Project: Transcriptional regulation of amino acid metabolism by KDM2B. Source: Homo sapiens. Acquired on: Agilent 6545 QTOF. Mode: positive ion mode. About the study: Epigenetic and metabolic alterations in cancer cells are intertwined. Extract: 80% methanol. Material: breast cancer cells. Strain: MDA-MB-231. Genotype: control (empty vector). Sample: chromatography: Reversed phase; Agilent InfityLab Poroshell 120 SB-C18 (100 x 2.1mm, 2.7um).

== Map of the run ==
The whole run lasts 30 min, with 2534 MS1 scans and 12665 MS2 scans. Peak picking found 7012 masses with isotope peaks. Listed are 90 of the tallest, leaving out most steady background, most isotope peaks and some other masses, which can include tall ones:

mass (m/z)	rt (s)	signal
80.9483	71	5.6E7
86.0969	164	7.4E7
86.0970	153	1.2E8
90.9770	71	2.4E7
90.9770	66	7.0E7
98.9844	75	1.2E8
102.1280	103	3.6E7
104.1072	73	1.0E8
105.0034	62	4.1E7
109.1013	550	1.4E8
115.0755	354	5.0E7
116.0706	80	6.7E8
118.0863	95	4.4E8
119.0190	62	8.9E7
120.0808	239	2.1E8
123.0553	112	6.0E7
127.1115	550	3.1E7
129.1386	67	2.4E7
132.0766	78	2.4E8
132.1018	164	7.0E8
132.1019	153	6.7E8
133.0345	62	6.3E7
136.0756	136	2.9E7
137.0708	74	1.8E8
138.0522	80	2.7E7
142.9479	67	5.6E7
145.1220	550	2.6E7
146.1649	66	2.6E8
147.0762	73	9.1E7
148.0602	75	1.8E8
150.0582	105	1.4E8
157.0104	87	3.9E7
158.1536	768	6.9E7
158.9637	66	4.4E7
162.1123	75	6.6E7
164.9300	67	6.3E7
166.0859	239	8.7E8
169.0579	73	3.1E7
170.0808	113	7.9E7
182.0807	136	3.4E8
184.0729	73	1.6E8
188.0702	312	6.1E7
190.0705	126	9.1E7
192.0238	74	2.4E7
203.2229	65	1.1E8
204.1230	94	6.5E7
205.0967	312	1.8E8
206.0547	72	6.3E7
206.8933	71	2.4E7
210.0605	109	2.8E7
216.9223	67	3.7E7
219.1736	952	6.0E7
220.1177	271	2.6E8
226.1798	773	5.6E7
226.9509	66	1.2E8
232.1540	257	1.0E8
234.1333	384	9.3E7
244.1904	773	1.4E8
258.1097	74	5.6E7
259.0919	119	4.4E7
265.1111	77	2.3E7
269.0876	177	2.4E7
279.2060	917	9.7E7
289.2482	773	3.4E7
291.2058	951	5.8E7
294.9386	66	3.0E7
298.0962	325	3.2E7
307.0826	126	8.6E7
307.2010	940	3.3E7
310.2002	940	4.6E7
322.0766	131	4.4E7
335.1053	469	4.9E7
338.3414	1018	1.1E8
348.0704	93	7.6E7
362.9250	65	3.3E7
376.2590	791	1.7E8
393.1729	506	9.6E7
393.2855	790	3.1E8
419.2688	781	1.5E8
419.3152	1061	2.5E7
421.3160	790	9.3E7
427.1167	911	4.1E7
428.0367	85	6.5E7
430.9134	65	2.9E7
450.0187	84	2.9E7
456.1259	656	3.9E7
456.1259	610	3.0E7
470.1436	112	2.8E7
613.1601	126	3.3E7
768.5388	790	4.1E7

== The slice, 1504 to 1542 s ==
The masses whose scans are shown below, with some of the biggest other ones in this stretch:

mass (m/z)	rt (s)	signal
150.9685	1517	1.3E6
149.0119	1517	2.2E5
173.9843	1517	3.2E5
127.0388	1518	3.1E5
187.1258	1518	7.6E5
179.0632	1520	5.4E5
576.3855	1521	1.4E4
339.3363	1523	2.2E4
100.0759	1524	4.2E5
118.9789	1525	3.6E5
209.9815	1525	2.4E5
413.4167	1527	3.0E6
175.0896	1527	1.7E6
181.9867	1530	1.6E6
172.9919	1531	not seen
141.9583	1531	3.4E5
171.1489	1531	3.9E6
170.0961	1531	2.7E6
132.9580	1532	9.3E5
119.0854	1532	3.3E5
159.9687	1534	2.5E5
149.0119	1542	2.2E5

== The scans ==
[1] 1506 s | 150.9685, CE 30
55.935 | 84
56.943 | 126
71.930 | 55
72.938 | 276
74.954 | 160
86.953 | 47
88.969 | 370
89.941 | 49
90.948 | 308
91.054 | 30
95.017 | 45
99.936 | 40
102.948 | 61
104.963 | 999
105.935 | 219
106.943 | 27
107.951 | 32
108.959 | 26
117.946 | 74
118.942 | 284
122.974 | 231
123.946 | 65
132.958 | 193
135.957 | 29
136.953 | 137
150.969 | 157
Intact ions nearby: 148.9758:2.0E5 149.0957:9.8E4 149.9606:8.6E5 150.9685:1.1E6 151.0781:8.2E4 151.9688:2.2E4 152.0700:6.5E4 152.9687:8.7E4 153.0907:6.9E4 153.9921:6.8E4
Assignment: Likely inorganic or metal-containing ion.

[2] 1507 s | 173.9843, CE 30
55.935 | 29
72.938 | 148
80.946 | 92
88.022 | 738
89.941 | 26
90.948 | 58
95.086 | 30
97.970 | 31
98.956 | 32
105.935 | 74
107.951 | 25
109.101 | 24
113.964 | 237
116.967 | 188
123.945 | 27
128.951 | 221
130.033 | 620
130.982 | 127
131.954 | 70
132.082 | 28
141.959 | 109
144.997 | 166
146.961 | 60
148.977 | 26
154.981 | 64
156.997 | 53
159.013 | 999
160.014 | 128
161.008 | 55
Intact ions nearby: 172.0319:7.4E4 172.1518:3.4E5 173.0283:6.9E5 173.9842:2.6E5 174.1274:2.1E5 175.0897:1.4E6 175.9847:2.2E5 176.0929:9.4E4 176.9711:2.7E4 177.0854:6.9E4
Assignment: Likely inorganic or metal-containing ion. This scan alone may not settle the call.

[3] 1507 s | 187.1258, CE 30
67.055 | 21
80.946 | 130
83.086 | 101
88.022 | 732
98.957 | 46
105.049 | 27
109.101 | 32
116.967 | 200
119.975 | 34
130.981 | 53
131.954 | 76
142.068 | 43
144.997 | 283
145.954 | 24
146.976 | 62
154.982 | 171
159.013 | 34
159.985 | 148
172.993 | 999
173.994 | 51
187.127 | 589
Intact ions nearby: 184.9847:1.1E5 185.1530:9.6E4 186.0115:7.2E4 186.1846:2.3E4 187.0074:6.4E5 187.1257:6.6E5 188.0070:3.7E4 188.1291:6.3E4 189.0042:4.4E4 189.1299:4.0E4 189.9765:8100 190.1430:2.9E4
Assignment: Ion C9H19N2S+, likely [M+H]+ of C9H18N2S; structure open. Much of the strong signal is not assigned to this ion.

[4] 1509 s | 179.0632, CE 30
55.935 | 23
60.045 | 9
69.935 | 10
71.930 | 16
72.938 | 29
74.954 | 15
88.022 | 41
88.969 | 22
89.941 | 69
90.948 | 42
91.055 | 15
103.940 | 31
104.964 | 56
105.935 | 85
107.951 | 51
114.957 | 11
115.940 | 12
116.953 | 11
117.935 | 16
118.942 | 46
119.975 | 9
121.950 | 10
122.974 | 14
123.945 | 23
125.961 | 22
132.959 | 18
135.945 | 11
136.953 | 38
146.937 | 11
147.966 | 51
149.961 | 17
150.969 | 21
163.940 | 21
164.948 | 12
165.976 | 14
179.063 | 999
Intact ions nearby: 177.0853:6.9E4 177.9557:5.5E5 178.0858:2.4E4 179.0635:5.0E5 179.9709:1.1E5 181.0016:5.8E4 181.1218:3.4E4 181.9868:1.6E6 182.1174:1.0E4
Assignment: Likely inorganic or metal-containing ion.

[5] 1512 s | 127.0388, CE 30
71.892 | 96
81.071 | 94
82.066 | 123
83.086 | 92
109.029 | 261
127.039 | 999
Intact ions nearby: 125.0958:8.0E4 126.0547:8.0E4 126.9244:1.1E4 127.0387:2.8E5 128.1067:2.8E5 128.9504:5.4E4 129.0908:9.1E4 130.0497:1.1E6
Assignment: Best ion formula, uncertain: C6H7O3+.

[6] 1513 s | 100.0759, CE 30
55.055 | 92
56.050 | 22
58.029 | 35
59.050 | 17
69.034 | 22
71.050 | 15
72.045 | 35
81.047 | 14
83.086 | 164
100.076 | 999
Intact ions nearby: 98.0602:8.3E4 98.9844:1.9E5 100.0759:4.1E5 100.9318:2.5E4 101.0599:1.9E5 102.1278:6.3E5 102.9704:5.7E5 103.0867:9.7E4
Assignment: Best ion formula, uncertain: C5H10NO+.
Peak formulas, by exact mass:
55.055: C4H7+
56.050: C3H6N+
58.029: C2H4NO+
59.050: C3H7O+
69.034: C4H5O+
71.050: C4H7O+
72.045: C3H6NO+
100.076: precursor

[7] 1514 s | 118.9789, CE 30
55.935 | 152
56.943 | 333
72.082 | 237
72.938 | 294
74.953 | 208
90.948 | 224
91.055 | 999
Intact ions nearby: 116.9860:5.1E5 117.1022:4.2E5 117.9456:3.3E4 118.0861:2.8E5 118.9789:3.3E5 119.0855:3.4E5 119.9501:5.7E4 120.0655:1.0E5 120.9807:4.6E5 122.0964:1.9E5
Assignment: Likely inorganic or metal-containing ion. The spectrum may be mixed.

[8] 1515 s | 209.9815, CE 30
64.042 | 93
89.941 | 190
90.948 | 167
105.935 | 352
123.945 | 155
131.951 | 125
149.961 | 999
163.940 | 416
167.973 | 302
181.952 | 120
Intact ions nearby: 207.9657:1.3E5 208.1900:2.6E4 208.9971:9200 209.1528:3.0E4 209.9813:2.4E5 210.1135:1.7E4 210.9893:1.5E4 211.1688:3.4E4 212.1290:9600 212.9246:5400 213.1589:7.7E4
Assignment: Likely inorganic or metal-containing ion.

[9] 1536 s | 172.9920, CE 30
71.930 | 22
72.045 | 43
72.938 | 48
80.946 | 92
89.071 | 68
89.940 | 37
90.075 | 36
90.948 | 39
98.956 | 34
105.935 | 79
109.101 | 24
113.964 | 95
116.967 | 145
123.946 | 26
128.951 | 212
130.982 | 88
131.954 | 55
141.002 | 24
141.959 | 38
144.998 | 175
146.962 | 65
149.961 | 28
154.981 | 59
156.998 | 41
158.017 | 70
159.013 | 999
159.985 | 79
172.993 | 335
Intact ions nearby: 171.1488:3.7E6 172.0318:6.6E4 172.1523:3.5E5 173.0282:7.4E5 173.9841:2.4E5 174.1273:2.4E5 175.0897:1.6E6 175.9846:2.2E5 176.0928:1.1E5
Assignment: Likely inorganic or metal-containing ion.

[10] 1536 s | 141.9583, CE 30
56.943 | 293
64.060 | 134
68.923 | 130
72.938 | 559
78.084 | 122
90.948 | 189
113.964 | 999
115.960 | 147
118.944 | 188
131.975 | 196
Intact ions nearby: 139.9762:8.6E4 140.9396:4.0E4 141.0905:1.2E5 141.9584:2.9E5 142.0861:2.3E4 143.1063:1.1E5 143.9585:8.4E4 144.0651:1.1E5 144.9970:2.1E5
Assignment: Likely inorganic or metal-containing ion.

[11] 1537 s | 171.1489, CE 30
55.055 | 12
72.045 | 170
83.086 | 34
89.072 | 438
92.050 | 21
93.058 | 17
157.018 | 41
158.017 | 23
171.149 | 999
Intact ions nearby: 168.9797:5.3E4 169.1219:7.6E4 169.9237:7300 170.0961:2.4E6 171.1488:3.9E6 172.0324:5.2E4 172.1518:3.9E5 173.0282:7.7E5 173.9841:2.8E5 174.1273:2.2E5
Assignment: [M+H]+ of C9H18N2O; best candidate, uncertain: 3-Cyclohexyl-1,1-dimethylurea, CN(C)C(=O)NC1CCCCC1.
Candidates for C9H18N2O [M+H]+, with the chance of each:
3-Cyclohexyl-1,1-dimethylurea, CN(C)C(=O)NC1CCCCC1 65%
something else 35%
Peak formulas, by exact mass:
72.045: C3H6NO+
83.086: C6H11+
89.072: C3H9N2O+
92.050: C6H6N+
171.149: precursor

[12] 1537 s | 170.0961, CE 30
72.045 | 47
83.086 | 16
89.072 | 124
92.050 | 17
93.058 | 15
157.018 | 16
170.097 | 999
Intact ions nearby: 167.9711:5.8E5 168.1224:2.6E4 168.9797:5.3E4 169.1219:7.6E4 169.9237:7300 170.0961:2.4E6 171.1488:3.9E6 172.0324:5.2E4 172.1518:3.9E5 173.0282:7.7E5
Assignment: Ion formula C12H12N+; adduct and structure open.

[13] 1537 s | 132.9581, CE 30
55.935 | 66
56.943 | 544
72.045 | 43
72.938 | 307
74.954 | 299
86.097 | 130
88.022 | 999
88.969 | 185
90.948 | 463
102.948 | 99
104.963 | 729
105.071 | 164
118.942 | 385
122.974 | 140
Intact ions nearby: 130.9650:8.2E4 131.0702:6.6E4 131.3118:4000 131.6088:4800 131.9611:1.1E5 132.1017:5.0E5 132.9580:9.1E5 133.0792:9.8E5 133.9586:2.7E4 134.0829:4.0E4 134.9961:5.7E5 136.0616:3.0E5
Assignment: Likely inorganic or metal-containing ion. The spectrum may be mixed.

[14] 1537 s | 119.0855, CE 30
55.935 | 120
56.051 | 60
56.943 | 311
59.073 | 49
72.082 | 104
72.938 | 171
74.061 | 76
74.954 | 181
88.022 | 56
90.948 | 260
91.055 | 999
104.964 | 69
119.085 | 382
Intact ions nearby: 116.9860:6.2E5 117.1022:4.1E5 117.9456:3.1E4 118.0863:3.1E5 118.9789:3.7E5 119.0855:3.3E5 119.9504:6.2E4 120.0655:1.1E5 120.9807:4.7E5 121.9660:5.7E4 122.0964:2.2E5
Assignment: Ion formula C9H11+; adduct and structure open. May be an in-source fragment. The spectrum may be mixed.

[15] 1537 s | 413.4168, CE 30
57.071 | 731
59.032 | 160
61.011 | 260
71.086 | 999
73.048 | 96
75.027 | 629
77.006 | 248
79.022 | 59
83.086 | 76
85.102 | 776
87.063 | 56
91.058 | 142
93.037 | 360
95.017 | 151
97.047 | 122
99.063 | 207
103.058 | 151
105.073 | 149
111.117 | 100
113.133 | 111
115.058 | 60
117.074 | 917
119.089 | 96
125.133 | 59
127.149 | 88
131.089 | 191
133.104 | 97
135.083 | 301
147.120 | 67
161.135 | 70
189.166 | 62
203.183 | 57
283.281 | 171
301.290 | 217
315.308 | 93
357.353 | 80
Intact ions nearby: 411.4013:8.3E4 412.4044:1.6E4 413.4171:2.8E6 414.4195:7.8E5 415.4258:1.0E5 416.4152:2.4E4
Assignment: Small ions: 127.149 C9H19+, 125.133 C9H17+, 113.133 C8H17+, 111.117 C8H15+, 85.102 C6H13+, 83.086 C6H11+, 71.086 C5H11+. No confident formula. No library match.

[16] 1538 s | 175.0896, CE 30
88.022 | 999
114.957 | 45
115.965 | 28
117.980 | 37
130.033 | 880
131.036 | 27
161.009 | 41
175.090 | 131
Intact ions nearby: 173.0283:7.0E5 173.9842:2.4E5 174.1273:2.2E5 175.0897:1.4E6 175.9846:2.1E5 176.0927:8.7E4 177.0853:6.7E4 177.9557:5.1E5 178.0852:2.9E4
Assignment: Ion C7H15N2OS+, likely [M+H]+ of C7H14N2OS; structure open.
Candidates for C7H14N2OS [M+H]+, with the chance of each:
N,N-dimethylmorpholine-4-carbothioamide, CN(C)C(=S)N1CCOCC1 36%
something else 64%
Peak formulas, by exact mass:
88.022: C3H6NS+
130.033: C5H8NOS+
175.090: precursor

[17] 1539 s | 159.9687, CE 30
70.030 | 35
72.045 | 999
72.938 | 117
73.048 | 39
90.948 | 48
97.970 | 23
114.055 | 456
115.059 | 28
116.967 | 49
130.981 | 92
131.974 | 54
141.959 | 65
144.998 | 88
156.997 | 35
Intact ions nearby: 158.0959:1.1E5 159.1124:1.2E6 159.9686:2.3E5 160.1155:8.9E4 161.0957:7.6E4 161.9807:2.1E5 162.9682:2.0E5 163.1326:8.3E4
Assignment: Likely inorganic or metal-containing ion. This scan alone may not settle the call.

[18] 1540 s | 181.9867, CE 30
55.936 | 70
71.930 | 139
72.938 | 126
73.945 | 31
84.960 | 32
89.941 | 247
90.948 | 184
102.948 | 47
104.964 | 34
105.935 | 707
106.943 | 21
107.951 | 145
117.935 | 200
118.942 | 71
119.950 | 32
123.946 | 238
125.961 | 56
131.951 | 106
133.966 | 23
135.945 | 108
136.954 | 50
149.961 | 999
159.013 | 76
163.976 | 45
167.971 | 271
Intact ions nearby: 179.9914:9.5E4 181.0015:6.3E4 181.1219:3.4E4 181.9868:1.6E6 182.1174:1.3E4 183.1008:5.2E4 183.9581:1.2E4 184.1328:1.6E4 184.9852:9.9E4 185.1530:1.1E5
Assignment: Likely inorganic or metal-containing ion.

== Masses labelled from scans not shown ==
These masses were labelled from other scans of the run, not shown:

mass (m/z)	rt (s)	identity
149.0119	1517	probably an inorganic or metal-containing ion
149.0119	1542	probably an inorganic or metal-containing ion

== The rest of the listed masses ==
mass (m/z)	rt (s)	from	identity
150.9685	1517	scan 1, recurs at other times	probably an inorganic or metal-containing ion (perhaps background, or a peak's tail)
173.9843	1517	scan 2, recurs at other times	probably an inorganic or metal-containing ion (perhaps background, or a peak's tail)
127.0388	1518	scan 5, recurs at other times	tentatively C6H7O3+ (perhaps background, or a peak's tail)
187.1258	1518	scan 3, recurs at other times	probably C9H18N2S [M+H]+ (the spectrum may be mixed) (perhaps background, or a peak's tail)
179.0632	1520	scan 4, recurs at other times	probably an inorganic or metal-containing ion (perhaps background, or a peak's tail)
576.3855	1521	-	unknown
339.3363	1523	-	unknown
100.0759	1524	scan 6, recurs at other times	tentatively C5H10NO+ (perhaps background, or a peak's tail)
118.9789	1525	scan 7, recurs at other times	probably an inorganic or metal-containing ion (perhaps background, or a peak's tail)
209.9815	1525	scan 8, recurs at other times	probably an inorganic or metal-containing ion (perhaps background, or a peak's tail)
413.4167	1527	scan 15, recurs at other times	unknown (perhaps background, or a peak's tail)
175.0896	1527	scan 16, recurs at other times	probably C7H14N2OS [M+H]+ (perhaps background, or a peak's tail)
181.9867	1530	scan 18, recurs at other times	probably an inorganic or metal-containing ion (perhaps background, or a peak's tail)
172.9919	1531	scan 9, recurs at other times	probably an inorganic or metal-containing ion (not in the survey scan, so doubtful) (perhaps background, or a peak's tail)
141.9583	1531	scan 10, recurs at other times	probably an inorganic or metal-containing ion (perhaps background, or a peak's tail)
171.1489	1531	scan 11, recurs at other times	tentatively 3-Cyclohexyl-1,1-dimethylurea, C9H18N2O [M+H]+ (perhaps background, or a peak's tail)
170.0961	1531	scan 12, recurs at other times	probably C12H12N+ (perhaps background, or a peak's tail)
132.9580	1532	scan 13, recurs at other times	probably an inorganic or metal-containing ion (perhaps background, or a peak's tail)
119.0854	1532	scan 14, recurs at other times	probably C9H11+ (the spectrum may be mixed) (perhaps background, or a peak's tail)
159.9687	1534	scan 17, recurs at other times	probably an inorganic or metal-containing ion (perhaps background, or a peak's tail)